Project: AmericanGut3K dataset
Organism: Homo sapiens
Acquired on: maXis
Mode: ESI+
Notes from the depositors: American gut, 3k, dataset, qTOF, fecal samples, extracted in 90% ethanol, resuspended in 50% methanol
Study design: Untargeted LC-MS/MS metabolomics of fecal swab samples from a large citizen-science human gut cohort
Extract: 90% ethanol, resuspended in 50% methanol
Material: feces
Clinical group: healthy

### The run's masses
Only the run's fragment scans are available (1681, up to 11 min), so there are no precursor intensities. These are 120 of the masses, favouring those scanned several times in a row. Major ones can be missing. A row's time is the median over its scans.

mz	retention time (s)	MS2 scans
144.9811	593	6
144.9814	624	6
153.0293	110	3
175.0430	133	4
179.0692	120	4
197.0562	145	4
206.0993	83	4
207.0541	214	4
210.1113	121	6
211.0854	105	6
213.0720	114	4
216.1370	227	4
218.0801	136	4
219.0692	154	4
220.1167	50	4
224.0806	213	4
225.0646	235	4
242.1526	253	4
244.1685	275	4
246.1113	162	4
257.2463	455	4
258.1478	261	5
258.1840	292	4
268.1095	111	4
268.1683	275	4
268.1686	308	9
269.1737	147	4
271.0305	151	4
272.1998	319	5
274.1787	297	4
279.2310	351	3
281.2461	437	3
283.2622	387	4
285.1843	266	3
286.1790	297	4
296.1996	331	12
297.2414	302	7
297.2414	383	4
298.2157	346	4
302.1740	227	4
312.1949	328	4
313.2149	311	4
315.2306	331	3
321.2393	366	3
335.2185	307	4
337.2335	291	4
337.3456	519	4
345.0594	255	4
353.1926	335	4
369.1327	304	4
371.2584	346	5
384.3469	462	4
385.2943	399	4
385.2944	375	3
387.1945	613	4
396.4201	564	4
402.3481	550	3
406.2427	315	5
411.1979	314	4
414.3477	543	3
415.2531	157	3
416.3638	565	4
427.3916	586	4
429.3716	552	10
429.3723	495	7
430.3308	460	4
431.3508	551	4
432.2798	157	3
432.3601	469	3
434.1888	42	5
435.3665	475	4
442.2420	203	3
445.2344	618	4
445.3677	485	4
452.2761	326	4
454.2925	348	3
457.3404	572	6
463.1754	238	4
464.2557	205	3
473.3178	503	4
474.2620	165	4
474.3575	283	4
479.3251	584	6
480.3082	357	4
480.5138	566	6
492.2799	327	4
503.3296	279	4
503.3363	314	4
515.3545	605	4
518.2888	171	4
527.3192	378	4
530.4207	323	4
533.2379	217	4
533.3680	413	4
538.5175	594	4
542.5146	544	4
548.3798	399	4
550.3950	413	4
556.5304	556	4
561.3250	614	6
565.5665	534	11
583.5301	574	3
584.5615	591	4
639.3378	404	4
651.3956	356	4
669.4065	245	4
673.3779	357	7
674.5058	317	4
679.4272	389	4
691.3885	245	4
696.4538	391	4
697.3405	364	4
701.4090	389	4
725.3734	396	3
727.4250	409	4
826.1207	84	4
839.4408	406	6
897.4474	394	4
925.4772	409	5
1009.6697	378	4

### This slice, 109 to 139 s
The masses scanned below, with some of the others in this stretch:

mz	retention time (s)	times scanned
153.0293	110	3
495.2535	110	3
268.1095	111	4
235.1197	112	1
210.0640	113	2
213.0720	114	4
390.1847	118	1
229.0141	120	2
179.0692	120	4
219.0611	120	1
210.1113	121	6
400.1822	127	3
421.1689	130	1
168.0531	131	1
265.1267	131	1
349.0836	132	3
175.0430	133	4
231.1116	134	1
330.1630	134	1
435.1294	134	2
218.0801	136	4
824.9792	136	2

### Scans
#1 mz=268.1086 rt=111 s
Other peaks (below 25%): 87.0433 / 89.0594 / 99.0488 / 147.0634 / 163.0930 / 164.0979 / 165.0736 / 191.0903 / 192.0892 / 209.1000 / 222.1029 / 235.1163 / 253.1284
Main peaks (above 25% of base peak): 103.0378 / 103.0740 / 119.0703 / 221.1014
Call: By mass alone: 89.0594 C4H9O2+, 87.0433 C4H7O2+. Formula: undetermined. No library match.

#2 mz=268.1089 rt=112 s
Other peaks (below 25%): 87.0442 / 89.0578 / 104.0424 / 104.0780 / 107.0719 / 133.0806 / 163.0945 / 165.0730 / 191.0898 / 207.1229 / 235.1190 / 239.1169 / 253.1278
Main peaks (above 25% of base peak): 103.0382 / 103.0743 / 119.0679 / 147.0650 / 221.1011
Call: By mass alone: 87.0442 C4H7O2+. Formula: undetermined. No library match.

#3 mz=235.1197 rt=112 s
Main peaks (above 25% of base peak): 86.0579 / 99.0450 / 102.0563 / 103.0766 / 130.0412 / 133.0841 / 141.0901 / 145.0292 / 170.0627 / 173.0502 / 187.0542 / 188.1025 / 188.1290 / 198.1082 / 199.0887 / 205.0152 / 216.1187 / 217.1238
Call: Mass differences fit C5H8O4 to 103.0766. By mass alone: 141.0901 C8H13O2+. Formula: undetermined. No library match.

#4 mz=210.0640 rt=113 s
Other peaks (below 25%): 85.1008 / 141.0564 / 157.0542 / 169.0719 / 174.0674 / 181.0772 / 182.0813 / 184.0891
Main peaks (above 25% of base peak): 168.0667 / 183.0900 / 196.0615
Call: Likely calcium adduct ion: CaC6H15N2O2Na+.

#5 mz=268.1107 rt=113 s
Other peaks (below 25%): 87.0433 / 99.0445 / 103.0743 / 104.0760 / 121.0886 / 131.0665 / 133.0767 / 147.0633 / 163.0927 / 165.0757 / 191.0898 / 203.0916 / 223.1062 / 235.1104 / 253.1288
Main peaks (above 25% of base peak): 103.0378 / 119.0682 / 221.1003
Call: By mass alone: 87.0433 C4H7O2+. Formula: undetermined. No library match.

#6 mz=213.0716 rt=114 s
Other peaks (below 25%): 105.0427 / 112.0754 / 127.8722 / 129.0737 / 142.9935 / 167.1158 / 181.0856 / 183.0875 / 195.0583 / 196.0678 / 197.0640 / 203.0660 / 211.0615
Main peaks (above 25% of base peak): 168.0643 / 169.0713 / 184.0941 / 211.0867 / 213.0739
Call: Formula: undetermined. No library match.

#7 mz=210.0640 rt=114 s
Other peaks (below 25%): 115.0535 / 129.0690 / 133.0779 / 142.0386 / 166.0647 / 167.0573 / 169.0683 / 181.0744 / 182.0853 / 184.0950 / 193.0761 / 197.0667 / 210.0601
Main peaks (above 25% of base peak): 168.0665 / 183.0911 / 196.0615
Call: Likely calcium adduct ion: CaC6H15N2O2Na+.

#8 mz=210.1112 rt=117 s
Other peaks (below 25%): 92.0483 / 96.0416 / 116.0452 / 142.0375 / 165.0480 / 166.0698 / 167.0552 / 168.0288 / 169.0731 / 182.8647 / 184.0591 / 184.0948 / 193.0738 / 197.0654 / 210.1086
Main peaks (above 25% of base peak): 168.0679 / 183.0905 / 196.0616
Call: Tentative composition C11H16NO3+. This scan alone may not settle the call. Some main peaks are unassigned, so the spectrum may be mixed.

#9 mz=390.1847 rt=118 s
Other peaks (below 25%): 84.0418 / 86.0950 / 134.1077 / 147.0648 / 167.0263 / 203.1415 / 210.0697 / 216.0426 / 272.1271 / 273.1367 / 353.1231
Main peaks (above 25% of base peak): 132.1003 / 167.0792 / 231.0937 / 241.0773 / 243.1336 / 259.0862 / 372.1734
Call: C16H28N3O8+; most likely C16H27N3O8 as [M+H]+. No structure assigned. This scan alone may not settle the call.
Fragment ions:
  372.1734 C16H26N3O7+ (H2O lost)
  243.1336 C11H19N2O4+
  210.0697 C5H12N3O6+
  203.1415 C14H19O+
  147.0648 C6H11O4+
  132.1003 C6H14NO2+
  86.0950 C5H12N+
Candidates for C16H27N3O8 [M+H]+, with the chance of each:
  Glu-Glu-Ile, CCC(C)C(NC(=O)C(CCC(=O)O)NC(=O)C(N)CCC(=O)O)C(=O)O, p=0.13
  Glu-Glu-Leu, CC(C)CC(NC(=O)C(CCC(=O)O)NC(=O)C(N)CCC(=O)O)C(=O)O, p=0.10
  not listed, p=0.77

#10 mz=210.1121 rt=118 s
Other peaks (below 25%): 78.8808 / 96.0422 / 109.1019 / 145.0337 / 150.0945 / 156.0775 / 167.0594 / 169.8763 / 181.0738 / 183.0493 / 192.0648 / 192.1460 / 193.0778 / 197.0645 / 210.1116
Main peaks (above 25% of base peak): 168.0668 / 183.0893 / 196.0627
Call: Tentative composition C11H16NO3+. This scan alone may not settle the call.

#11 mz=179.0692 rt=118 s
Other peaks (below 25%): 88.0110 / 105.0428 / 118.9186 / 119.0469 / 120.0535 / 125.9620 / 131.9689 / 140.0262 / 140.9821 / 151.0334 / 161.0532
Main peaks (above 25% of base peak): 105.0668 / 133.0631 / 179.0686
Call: C10H11O3+; most likely C10H10O3 as [M+H]+. No structure assigned.

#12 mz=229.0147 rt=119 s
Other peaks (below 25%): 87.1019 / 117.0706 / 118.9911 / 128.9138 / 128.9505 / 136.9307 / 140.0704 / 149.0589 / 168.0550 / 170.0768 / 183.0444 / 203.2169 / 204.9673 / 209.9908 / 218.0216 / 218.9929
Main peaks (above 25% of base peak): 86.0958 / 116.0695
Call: Mass differences fit SO3 to 149.0589. Formula: undetermined. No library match.

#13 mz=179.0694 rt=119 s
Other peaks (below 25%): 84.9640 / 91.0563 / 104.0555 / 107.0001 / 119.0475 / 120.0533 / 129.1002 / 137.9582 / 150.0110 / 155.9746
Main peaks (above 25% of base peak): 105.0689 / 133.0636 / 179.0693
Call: C10H11O3+; most likely C10H10O3 as [M+H]+. No structure assigned. This scan alone may not settle the call.
Fragment ions:
  179.0693 C10H11O3+ precursor
  133.0636 C9H9O+ (CH2O2 lost)
  119.0475 C8H7O+ (C2H4O2 lost)
  105.0689 C8H9+ (C2H2O3 lost)

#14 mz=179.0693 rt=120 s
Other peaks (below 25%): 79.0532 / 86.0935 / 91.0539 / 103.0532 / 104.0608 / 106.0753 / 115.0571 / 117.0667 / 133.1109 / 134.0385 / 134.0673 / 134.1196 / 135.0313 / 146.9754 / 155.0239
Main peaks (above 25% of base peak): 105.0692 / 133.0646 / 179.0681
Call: C10H11O3+; most likely C10H10O3 as [M+H]+. No structure assigned.
Fragment ions:
  179.0681 C10H11O3+ precursor
  133.0646 C9H9O+ (CH2O2 lost)
  105.0692 C8H9+ (C2H2O3 lost)
  104.0608 C8H8+•
  103.0532 C8H7+ (C2H4O3 lost)
  91.0539 C7H7+ (C3H4O3 lost)
  79.0532 C6H7+

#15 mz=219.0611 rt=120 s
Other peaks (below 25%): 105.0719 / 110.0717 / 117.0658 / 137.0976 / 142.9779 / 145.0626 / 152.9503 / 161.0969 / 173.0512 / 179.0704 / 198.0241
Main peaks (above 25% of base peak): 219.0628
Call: Tentative composition C10H12NaO4+. Another ion of the same compound would help confirm this.

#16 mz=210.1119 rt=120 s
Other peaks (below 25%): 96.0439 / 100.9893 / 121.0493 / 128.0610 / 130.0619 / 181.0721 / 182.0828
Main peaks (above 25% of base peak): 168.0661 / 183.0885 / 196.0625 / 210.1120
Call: Tentative composition C11H16NO3+. This scan alone may not settle the call.

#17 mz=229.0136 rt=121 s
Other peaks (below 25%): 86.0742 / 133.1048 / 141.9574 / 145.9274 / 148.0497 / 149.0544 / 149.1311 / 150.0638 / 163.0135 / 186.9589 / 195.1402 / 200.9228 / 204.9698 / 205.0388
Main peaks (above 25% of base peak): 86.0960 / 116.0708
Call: Formula: undetermined. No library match.

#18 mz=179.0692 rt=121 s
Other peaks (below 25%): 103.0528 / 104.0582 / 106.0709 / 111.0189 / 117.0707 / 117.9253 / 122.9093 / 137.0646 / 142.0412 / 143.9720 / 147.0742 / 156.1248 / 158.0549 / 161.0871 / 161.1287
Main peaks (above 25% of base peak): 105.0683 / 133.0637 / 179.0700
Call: C10H11O3+; most likely C10H10O3 as [M+H]+. No structure assigned.
Fragment ions:
  179.0700 C10H11O3+ precursor
  133.0637 C9H9O+ (CH2O2 lost)
  105.0683 C8H9+ (C2H2O3 lost)
  103.0528 C8H7+ (C2H4O3 lost)
Candidates for C10H10O3 [M+H]+, with the chance of each:
  Coniferyl aldehyde, COc1cc(C=CC=O)ccc1O, p=0.13
  not listed, p=0.87

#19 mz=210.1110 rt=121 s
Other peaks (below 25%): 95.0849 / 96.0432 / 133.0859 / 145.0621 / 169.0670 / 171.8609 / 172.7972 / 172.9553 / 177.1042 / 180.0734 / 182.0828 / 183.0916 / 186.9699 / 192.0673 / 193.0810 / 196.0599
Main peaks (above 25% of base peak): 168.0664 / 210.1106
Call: Tentative composition C11H16NO3+. This scan alone may not settle the call.

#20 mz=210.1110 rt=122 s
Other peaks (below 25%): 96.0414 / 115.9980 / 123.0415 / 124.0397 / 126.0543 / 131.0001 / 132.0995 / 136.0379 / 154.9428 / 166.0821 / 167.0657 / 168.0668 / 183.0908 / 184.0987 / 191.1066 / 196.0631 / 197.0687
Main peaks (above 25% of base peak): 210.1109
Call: Tentative composition C11H16NO3+. This scan alone may not settle the call.

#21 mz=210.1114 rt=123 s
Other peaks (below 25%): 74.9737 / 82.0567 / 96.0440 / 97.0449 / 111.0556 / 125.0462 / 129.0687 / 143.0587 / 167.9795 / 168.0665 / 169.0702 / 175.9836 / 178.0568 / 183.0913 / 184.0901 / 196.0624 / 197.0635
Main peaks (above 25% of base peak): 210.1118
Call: Tentative composition C11H16NO3+. This scan alone may not settle the call.

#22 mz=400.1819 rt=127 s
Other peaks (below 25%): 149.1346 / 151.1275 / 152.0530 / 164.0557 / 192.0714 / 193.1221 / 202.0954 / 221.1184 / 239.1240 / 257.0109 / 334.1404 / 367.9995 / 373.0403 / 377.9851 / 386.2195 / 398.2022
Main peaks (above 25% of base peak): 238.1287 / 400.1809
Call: Likely Tyr-Val-Pro, CC(C)C(NC(=O)C(N)Cc1ccc(O)cc1)C(=O)N1CCCC1C(=O)O or a close isomer (C19H27N3O5, [M+Na]+). Another ion of the same compound would help confirm this.
Fragment ions:
  400.1809 C19H27N3NaO5+ precursor
  239.1240 C11H20NaO4+
  238.1287 C13H17N3Na+

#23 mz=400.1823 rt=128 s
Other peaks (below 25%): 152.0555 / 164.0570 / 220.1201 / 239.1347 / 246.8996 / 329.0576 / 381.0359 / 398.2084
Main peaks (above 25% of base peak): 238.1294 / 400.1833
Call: Tentative composition C16H26N5O7+.
Fragment ions:
  400.1833 C16H26N5O7+ precursor
  164.0570 C8H8N2O2+•
  152.0555 C5H6N5O+

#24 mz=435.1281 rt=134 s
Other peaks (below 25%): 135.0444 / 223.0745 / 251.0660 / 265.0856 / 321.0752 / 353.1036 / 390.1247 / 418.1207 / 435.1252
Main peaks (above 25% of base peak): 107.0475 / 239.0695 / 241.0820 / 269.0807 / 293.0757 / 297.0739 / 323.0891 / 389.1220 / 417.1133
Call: Tentative composition C22H19N4O6+.
Fragment ions:
  435.1252 C22H19N4O6+ precursor
  389.1220 C21H17N4O4+ (CH2O2 lost)
  293.0757 C13H13N2O6+
  269.0807 C17H9N4+
  265.0856 C20H11N+•
  251.0660 C14H9N3O2+•
  241.0820 C13H11N3O2+•
  239.0695 C15H11O3+
  223.0745 C15H11O2+
  107.0475 C7H7O+

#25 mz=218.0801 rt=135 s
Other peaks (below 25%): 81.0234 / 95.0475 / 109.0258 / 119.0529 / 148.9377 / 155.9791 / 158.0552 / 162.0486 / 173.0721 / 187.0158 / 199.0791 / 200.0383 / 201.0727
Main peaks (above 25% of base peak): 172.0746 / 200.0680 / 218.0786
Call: Tentative composition C12H12NO3+. Another ion of the same compound would help confirm this.

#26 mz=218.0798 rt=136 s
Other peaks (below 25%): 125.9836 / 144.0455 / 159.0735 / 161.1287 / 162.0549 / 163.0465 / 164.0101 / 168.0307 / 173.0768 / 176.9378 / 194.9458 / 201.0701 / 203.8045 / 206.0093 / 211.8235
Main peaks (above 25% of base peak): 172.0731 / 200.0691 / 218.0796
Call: Tentative composition C12H12NO3+. Another ion of the same compound would help confirm this.
Fragment ions:
  218.0796 C12H12NO3+ precursor
  200.0691 C12H10NO2+ (H2O lost)

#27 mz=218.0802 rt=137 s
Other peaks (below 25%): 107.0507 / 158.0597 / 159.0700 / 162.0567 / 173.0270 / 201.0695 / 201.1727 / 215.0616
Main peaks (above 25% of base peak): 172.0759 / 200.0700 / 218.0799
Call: Tentative composition C12H12NO3+. Another ion of the same compound would help confirm this.
Fragment ions:
  218.0799 C12H12NO3+ precursor
  200.0700 C12H10NO2+ (H2O lost)
  158.0597 C10H8NO+ (C2H4O2 lost)

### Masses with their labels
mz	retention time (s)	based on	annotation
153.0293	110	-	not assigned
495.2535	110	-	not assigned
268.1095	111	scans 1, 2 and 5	not assigned
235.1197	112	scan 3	not assigned
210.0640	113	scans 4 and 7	probably a calcium adduct ion
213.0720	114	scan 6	not assigned
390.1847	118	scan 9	probably C16H27N3O8 [M+H]+
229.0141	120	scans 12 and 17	not assigned
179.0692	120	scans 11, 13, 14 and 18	probably C10H10O3 [M+H]+
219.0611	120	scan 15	tentatively C10H12NaO4+
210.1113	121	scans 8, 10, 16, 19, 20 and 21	tentatively C11H16NO3+ (the spectrum may be mixed)
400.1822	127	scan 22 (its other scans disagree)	likely Tyr-Val-Pro or an isomer, C19H27N3O5 [M+Na]+
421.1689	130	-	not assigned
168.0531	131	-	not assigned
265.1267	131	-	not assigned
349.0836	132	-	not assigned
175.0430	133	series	probably a PEG-type polymer or detergent, one of a series with steps of C2H4O
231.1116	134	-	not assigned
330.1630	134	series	probably a PEG-type polymer or detergent, one of a series with steps of C2H4O
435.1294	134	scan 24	tentatively C22H19N4O6+
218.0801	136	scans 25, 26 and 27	tentatively C12H12NO3+
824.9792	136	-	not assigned